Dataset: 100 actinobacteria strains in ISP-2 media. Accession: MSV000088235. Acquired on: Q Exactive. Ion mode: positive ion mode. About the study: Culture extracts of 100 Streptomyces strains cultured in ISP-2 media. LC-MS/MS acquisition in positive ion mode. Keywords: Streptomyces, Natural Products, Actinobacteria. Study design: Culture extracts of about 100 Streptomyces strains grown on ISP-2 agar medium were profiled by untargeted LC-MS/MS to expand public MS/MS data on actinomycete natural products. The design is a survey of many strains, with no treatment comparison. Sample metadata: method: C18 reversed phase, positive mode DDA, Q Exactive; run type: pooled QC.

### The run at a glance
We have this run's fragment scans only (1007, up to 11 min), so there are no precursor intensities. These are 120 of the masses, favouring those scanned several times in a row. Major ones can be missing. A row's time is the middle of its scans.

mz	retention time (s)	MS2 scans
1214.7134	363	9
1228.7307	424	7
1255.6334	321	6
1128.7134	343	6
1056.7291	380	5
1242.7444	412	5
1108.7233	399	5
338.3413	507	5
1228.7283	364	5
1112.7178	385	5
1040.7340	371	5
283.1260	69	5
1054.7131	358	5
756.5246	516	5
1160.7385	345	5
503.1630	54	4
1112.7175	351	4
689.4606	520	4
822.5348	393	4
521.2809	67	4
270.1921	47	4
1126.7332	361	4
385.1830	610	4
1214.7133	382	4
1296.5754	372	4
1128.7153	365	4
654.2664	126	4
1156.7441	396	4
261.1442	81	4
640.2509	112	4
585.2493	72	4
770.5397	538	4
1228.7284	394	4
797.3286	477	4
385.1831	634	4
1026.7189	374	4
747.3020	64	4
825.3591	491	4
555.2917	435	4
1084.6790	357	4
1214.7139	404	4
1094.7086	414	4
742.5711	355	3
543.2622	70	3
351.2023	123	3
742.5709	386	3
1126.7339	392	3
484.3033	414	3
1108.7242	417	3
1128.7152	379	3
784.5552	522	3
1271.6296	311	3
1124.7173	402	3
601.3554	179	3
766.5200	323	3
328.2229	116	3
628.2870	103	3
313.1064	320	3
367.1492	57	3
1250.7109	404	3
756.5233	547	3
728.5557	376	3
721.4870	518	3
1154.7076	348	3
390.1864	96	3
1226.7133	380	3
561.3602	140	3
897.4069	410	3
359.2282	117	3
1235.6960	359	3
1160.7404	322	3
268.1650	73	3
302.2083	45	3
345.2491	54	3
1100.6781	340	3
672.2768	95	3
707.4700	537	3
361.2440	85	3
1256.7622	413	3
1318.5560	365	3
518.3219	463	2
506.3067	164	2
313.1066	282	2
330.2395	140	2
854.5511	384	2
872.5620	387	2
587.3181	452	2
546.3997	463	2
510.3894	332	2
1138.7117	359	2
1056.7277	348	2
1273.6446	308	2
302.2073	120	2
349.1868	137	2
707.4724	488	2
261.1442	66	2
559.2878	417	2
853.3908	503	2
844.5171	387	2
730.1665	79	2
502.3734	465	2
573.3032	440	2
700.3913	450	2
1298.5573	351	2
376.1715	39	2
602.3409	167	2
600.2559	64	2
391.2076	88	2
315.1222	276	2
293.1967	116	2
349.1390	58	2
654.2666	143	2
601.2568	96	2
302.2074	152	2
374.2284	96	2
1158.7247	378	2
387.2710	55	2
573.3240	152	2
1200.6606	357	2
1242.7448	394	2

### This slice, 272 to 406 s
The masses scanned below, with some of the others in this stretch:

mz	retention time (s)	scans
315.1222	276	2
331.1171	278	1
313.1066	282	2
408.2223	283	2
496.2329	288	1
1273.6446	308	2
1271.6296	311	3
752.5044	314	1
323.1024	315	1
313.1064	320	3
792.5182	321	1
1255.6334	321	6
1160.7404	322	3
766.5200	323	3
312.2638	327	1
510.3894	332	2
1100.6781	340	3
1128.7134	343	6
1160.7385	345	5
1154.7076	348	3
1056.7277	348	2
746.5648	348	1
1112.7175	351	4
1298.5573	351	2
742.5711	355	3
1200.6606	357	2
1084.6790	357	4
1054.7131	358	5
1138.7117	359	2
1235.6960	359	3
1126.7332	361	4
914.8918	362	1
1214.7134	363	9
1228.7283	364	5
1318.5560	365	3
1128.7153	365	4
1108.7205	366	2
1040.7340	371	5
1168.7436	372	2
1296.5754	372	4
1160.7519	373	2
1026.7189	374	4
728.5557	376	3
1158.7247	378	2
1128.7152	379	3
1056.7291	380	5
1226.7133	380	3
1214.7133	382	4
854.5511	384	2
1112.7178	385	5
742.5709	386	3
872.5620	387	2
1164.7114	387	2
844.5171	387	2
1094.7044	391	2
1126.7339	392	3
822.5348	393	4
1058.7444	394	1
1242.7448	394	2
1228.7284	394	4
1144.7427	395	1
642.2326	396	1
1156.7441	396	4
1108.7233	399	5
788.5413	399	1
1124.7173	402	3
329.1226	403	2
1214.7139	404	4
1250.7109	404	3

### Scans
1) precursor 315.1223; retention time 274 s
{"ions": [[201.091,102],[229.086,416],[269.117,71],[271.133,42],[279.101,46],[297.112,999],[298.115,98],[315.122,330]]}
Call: Ion formula C18H19O5+; adduct and structure open. Confidence 1.00.
Peak assignments:
- 201.091 C13H13O2+
- 229.086 C14H13O3+
- 269.117 C17H17O3+
- 271.133 C17H19O3+
- 279.101 C18H15O3+
- 297.112 C18H17O4+
- 315.122 C18H19O5+ precursor

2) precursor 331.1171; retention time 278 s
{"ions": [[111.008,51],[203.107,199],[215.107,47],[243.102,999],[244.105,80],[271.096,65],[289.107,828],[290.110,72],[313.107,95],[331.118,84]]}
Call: Ion C18H19O6+, likely [M+H]+ of C18H18O6; structure open. Confidence 0.98.
Ranked candidates for C18H18O6 [M+H]+:
- 23% Phaeochromycin B, CCCc1cc(O)c2c(c1-c1cc(O)cc(=O)o1)CC(O)CC2=O
- 11% CCCC1(O)CC(=O)c2c(Cc3cc(O)cc(=O)o3)cccc2O1
- 9% CC1(c2ccc(C3(C)CC(=O)OC(=O)C3)cc2)CC(=O)OC(=O)C1
- 6% CCc1c(O)c(C)c(O)c2c1OC1=CC(O)=C(C(C)=O)C(=O)C12C
- 51% not listed
Peak assignments:
- 111.008 C5H3O3+
- 203.107 C13H15O2+
- 215.107 C14H15O2+
- 243.102 C15H15O3+
- 271.096 C16H15O4+
- 289.107 C16H17O5+
- 313.107 C18H17O5+
- 331.118 C18H19O6+ precursor

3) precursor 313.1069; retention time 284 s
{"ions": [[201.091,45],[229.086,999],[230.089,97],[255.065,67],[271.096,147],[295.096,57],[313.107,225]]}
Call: Ion formula C18H17O5+; adduct and structure open. Confidence 0.99.
Peak assignments:
- 201.091 C13H13O2+
- 229.086 C14H13O3+
- 255.065 C15H11O4+
- 271.096 C16H15O4+
- 295.096 C18H15O4+
- 313.107 C18H17O5+ precursor

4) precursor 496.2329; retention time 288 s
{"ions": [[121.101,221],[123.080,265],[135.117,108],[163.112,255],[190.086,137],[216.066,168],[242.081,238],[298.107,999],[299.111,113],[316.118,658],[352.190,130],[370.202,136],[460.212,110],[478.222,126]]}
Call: Ion formula C28H34NO7+; adduct and structure open. Confidence 0.98.
Peak assignments:
- 121.101 C9H13+
- 123.080 C8H11O+
- 135.117 C10H15+
- 163.112 C11H15O+
- 190.086 C11H12NO2+
- 216.066 C12H10NO3+
- 242.081 C14H12NO3+
- 298.107 C17H16NO4+
- 316.118 C17H18NO5+
- 352.190 C22H26NO3+
- 370.202 C22H28NO4+
- 460.212 C28H30NO5+
- 478.222 C28H32NO6+

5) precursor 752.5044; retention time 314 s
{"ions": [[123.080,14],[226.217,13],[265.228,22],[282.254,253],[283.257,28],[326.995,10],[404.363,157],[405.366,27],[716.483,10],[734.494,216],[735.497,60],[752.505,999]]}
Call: Losses from the precursor: H2O to 734.494. Low-mass fragments fit 123.080 C8H11O+.

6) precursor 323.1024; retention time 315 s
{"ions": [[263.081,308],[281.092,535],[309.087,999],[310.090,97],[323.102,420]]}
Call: [M+H]+ of C18H14N2O4; best candidate, uncertain: COC(=O)c1cc2c([nH]c3ccccc32)c(-c2ccc(CO)o2)n1. Confidence 0.63.
Ranked candidates for C18H14N2O4 [M+H]+:
- 63% COC(=O)c1cc2c([nH]c3ccccc32)c(-c2ccc(CO)o2)n1
- 37% not listed
Peak assignments:
- 263.081 C16H11N2O2+
- 281.092 C16H13N2O3+
- 309.087 C17H13N2O4+
- 323.102 C18H15N2O4+ precursor

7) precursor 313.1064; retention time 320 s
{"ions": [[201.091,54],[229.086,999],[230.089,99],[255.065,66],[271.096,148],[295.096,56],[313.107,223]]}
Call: Ion C18H17O5+, likely [M+H]+ of C18H16O5; structure open. Confidence 0.89.
Ranked candidates for C18H16O5 [M+H]+:
- 26% Phaeochromycin C, CCCc1cc(=O)c2c(Cc3cc(O)cc(=O)o3)cccc2o1
- 25% Phaeochromycin A, CCCc1cc(O)c2c(O)cccc2c1-c1cc(O)cc(=O)o1
- 5% 2,6-diacetyl-8,9b-dimethyldibenzofuran-1,3-dione, CC(=O)c1cc(C)cc2c1OC1=CC(=O)C(C(C)=O)C(=O)C12C
- 44% not listed
Peak assignments:
- 201.091 C13H13O2+
- 229.086 C14H13O3+
- 255.065 C15H11O4+
- 271.096 C16H15O4+
- 295.096 C18H15O4+
- 313.107 C18H17O5+ precursor

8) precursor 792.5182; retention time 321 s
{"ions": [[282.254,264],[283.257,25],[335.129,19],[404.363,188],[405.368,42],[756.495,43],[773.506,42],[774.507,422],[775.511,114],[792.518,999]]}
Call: Losses from the precursor: H2O to 774.507, 2 H2O to 756.495.

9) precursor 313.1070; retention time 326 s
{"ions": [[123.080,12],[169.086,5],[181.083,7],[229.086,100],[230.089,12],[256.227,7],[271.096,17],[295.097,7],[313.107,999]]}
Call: Ion C18H17O5+, likely [M+H]+ of C18H16O5; structure open. Confidence 0.86.
Ranked candidates for C18H16O5 [M+H]+:
- 26% Phaeochromycin C, CCCc1cc(=O)c2c(Cc3cc(O)cc(=O)o3)cccc2o1
- 25% Phaeochromycin A, CCCc1cc(O)c2c(O)cccc2c1-c1cc(O)cc(=O)o1
- 5% 2,6-diacetyl-8,9b-dimethyldibenzofuran-1,3-dione, CC(=O)c1cc(C)cc2c1OC1=CC(=O)C(C(C)=O)C(=O)C12C
- 44% not listed
Peak assignments:
- 123.080 C8H11O+
- 229.086 C14H13O3+
- 271.096 C16H15O4+
- 295.097 C18H15O4+
- 313.107 C18H17O5+ precursor

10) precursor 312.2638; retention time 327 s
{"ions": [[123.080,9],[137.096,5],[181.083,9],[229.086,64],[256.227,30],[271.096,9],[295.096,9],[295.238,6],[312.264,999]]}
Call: Low-mass fragments fit 137.096 C9H13O+, 123.080 C8H11O+.

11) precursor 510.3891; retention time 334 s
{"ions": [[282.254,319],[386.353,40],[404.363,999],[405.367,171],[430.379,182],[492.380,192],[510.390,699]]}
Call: Best formula C28H51N3O5 as [M+H]+; not identified further.
Peak assignments:
- 282.254 C16H32N3O+
- 386.353 C25H44N3+
- 404.363 C25H46N3O+
- 430.379 C27H48N3O+
- 492.380 C28H50N3O4+
- 510.390 C28H52N3O5+ precursor

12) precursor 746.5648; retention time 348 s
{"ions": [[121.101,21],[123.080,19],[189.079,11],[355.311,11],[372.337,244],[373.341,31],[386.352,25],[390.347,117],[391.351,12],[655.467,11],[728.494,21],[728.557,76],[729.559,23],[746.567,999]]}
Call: Low-mass fragments fit 123.080 C8H11O+, 121.101 C9H13+.

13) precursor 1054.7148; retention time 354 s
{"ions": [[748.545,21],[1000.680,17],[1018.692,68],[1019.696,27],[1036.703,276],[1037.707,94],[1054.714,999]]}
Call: Losses from the precursor: H2O to 1036.703, 2 H2O to 1018.692.

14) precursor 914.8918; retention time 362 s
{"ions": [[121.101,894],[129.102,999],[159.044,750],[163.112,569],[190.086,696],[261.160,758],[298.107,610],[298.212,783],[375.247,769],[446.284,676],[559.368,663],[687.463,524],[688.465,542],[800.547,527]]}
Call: Low-mass fragments fit 163.112 C11H15O+, 129.102 C6H13N2O+, 121.101 C9H13+.

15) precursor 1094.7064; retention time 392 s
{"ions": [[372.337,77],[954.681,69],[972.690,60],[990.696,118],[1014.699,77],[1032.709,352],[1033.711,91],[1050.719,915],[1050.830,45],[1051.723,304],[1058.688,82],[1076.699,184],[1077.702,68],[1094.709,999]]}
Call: Ion C58H100N3O16+, likely [M+H]+ of C58H99N3O16; structure open. Confidence 0.91.
Peak assignments:
- 372.337 C24H42N3+
- 990.696 C55H96N3O12+
- 1014.699 C57H96N3O12+
- 1032.709 C57H98N3O13+
- 1050.719 C57H100N3O14+
- 1058.688 C58H96N3O14+
- 1076.699 C58H98N3O15+
- 1094.709 C58H100N3O16+ precursor

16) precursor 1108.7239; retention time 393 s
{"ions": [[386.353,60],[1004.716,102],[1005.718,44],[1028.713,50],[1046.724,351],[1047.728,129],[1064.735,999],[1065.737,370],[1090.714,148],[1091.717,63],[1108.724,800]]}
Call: Losses from the precursor: H2O to 1090.714, CO2 to 1064.735.

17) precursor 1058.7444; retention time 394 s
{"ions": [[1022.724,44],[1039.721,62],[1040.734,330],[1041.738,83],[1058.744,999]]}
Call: Losses from the precursor: H2O to 1040.734, 2 H2O to 1022.724.

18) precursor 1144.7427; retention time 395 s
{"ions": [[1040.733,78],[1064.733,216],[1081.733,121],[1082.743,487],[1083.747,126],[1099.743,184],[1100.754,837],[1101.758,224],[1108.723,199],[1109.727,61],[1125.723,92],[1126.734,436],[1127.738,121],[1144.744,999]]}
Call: Best ion formula, uncertain: C59H104N3O18+. The selected precursor is its M+2 isotope peak.

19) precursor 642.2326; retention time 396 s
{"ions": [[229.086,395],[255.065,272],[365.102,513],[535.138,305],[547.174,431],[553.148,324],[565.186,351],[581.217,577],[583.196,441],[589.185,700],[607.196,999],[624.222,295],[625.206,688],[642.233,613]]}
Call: Losses from the precursor: NH3 to 625.206, H2O to 624.222, H2O + NH3 to 607.196. Formula candidates: C36H36NO10+ 0.84. If C36H36NO10+: peaks explained: 625.206 C36H33O10+, 624.222 C36H34NO9+, 607.196 C36H31O9+, 589.185 C36H29O8+, 583.196 C34H31O9+, 581.217 C35H33O8+, 565.186 C34H29O8+, 553.148 C32H25O9+, 547.174 C34H27O7+, 365.102 C21H17O6+, 255.065 C15H11O4+, 229.086 C14H13O3+.

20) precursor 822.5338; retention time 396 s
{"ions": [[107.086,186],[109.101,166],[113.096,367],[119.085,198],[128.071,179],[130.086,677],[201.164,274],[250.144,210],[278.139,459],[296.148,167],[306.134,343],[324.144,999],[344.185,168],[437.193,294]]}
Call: Best ion formula, uncertain: C45H76NO12+. Confidence 0.54.
Ranked candidates for C45H75NO12 [M+H]+:
- 15% Meridamycin, CCC1=CCC(C(C)=CC(C)C(C)O)OC(=O)C2CCCCN2C(=O)C(=O)C2(O)OC(CCC2C)CC(O)C(C)C(O)CC(O)CC(O)C(C)=CC(C)CC(C)C1O
- 85% not listed
Peak assignments:
- 107.086 C8H11+
- 109.101 C8H13+
- 113.096 C7H13O+
- 119.085 C9H11+
- 128.071 C6H10NO2+
- 130.086 C6H12NO2+
- 201.164 C15H21+
- 250.144 C14H20NO3+
- 278.139 C15H20NO4+
- 296.148 C15H22NO5+
- 306.134 C16H20NO5+
- 324.144 C16H22NO6+
- 344.185 C20H26NO4+

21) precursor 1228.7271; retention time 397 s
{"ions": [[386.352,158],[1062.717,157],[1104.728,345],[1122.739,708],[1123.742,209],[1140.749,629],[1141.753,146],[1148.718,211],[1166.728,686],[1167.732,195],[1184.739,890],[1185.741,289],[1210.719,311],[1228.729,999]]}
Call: Ion C62H106N3O21+, likely [M+H]+ of C62H105N3O21; structure open. Confidence 0.90. Class: Carboxylic acids and derivatives.
Ranked candidates for C62H105N3O21 [M+H]+:
- 16% 19-O-malonylniphimycin, CNC(=N)NCCCC=CCCCC(C)CC(C)C1OC(=O)C(C)C(O)C=CC(C)C(O)CC(O)C(C)C(O)CCC(C)C(O)CC2(O)OC(CC(OC(=O)CC(=O)O)CC(O)CC(O)C(C)C(O)C=CC=CC1C)CC(OC(=O)CC(=O)O)C2O
- 9% Niphimycin D, CN=C(N)NCCCC=CCCCC(C)CC(C)C1OC(=O)C(C)C(O)C=CC(C)C(O)CC(O)C(C)C(O)CCC(C)C(O)CC2(O)OC(CC(O)CC(OC(=O)CC(=O)O)CC(O)C(C)C(O)C=CC=CC1C)CC(OC(=O)CC(=O)O)C2O
- 4% Niphimycin E, CNC(=N)NCCCC=CCCCC(C)CC(C)C1OC(=O)C(C)C(O)C=CC(C)C(O)CC(O)C(C)C(O)CCC(C)C(OC(=O)CC(=O)O)CC2(O)OC(CC(OC(=O)CC(=O)O)CC(O)CC(O)C(C)C(O)C=CC=CC1C)CC(O)C2O
- 3% CNC(=N)NCCCC=CCCCC(C)CC(C)C1OC(=O)C(C)C(O)C=CC(C)C(O)CC(O)C(C)C(O)CCC(C)C(O)CC2(O)OC(CC(OC(=O)CC(=O)O)CC(O)CC(O)C(C)C(O)C=CC=CC1C)CC(O)C2OC(=O)CC(=O)O
- 68% not listed
Peak assignments:
- 386.352 C25H44N3+
- 1104.728 C60H102N3O15+
- 1122.739 C60H104N3O16+
- 1140.749 C60H106N3O17+
- 1148.718 C61H102N3O17+
- 1166.728 C61H104N3O18+
- 1184.739 C61H106N3O19+
- 1210.719 C62H104N3O20+
- 1228.729 C62H106N3O21+ precursor

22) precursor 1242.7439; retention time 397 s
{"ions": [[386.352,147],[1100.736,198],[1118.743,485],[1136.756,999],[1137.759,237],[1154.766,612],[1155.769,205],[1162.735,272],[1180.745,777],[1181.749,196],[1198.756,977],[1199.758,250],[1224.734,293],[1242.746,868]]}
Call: Losses from the precursor: H2O to 1224.734, CO2 to 1198.756.

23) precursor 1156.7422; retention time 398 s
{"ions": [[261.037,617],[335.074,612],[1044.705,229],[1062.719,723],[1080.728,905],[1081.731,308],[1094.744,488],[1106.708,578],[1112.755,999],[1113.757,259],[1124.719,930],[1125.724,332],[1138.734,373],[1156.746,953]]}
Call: Best ion formula, uncertain: C60H106N3O18+. Confidence 0.65.
Peak assignments:
- 261.037 C11H7N3O5+•
- 1062.719 C58H100N3O14+
- 1080.728 C58H102N3O15+
- 1094.744 C59H104N3O15+
- 1106.708 C59H100N3O16+
- 1112.755 C59H106N3O16+
- 1124.719 C59H102N3O17+
- 1138.734 C60H104N3O17+
- 1156.746 C60H106N3O18+ precursor

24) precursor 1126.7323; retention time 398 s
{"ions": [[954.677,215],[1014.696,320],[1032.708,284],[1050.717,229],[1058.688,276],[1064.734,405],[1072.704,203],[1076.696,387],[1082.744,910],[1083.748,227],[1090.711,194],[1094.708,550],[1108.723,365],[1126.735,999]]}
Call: Best ion formula, uncertain: C59H102N3O17+. The selected precursor is its M+2 isotope peak. Confidence 0.61.

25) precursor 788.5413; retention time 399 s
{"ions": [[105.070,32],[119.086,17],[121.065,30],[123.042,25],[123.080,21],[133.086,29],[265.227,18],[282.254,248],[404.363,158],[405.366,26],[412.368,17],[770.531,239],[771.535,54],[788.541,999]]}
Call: Losses from the precursor: H2O to 770.531. Low-mass fragments fit 133.086 C6H13O3+, 123.080 C8H11O+, 121.065 C8H9O+, 119.086 C9H11+, 105.070 C8H9+.

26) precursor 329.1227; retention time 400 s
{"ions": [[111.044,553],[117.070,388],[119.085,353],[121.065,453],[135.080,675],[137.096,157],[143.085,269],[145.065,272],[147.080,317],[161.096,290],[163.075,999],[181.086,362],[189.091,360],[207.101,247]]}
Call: Ion C15H21O8+, likely [M+H]+ of C15H20O8; structure open. Confidence 0.89.
Peak assignments:
- 111.044 C6H7O2+
- 117.070 C9H9+
- 119.085 C9H11+
- 121.065 C8H9O+
- 135.080 C9H11O+
- 137.096 C9H13O+
- 143.085 C11H11+
- 145.065 C10H9O+
- 147.080 C10H11O+
- 161.096 C11H13O+
- 163.075 C10H11O2+
- 181.086 C10H13O3+
- 189.091 C12H13O2+
- 207.101 C12H15O3+

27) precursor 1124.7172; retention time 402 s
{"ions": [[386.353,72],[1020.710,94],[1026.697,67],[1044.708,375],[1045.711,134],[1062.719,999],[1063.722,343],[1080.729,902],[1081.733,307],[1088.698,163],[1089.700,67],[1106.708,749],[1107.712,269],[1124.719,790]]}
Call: Ion C59H102N3O17+, likely [M+H]+ of C59H101N3O17; structure open. Confidence 0.80.
Peak assignments:
- 386.353 C25H44N3+
- 1020.710 C56H98N3O13+
- 1026.697 C58H96N3O12+
- 1044.708 C58H98N3O13+
- 1062.719 C58H100N3O14+
- 1080.729 C58H102N3O15+
- 1088.698 C59H98N3O15+
- 1106.708 C59H100N3O16+
- 1124.719 C59H102N3O17+ precursor

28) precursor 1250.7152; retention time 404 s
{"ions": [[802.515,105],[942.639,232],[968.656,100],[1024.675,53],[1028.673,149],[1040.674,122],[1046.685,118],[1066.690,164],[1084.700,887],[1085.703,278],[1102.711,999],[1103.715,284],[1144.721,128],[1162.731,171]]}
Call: Best ion formula, uncertain: C62H105N3NaO21+. Confidence 0.63.
Peak assignments:
- 1144.721 C60H103N3NaO16+

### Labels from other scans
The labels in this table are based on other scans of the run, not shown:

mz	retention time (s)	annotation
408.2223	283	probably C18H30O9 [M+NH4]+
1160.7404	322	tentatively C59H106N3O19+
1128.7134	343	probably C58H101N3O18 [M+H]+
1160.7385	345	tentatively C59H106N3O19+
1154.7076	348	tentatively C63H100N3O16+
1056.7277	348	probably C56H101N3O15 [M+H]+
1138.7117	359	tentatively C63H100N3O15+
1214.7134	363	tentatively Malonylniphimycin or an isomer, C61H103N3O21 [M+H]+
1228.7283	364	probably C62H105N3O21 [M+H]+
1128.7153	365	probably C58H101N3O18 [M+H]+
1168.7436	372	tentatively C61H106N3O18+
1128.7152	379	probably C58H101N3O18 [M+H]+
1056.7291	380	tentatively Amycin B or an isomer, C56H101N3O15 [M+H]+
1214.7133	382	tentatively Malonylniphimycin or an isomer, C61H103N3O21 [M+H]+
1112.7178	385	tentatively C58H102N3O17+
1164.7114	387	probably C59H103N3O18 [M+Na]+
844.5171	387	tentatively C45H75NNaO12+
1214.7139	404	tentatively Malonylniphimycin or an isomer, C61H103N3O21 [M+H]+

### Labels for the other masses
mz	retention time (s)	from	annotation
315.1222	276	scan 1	C18H19O5+
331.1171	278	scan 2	probably C18H18O6 [M+H]+
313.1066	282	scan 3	C18H17O5+
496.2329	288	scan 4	C28H34NO7+
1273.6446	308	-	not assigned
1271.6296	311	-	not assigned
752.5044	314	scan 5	not assigned
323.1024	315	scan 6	tentatively COC(=O)c1cc2c([nH]c3ccccc32)c(-c2ccc(CO)o2)n1, C18H14N2O4 [M+H]+
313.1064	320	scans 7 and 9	probably C18H16O5 [M+H]+
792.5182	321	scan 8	not assigned
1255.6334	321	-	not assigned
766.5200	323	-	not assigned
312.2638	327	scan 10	not assigned
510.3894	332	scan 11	probably C28H51N3O5 [M+H]+
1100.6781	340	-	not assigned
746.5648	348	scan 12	not assigned
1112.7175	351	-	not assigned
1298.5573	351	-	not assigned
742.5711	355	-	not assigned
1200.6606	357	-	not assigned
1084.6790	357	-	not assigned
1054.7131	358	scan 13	not assigned
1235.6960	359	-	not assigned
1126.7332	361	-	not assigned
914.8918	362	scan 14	not assigned
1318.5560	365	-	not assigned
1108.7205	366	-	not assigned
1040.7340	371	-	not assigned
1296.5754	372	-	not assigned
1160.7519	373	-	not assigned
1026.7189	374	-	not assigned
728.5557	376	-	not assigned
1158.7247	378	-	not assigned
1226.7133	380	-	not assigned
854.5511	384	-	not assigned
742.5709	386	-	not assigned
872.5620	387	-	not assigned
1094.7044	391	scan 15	probably C58H99N3O16 [M+H]+
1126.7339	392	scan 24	perhaps an isotope peak of C59H102N3O17+
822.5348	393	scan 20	tentatively C45H76NO12+
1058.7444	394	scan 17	not assigned
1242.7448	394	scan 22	not assigned
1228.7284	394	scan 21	probably C62H105N3O21 [M+H]+
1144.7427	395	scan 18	perhaps an isotope peak of C59H104N3O18+
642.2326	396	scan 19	not assigned
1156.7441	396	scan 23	tentatively C60H106N3O18+
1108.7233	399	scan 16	not assigned
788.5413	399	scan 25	not assigned
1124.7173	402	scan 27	probably C59H101N3O17 [M+H]+
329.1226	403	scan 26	probably C15H20O8 [M+H]+
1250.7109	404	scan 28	tentatively C62H105N3NaO21+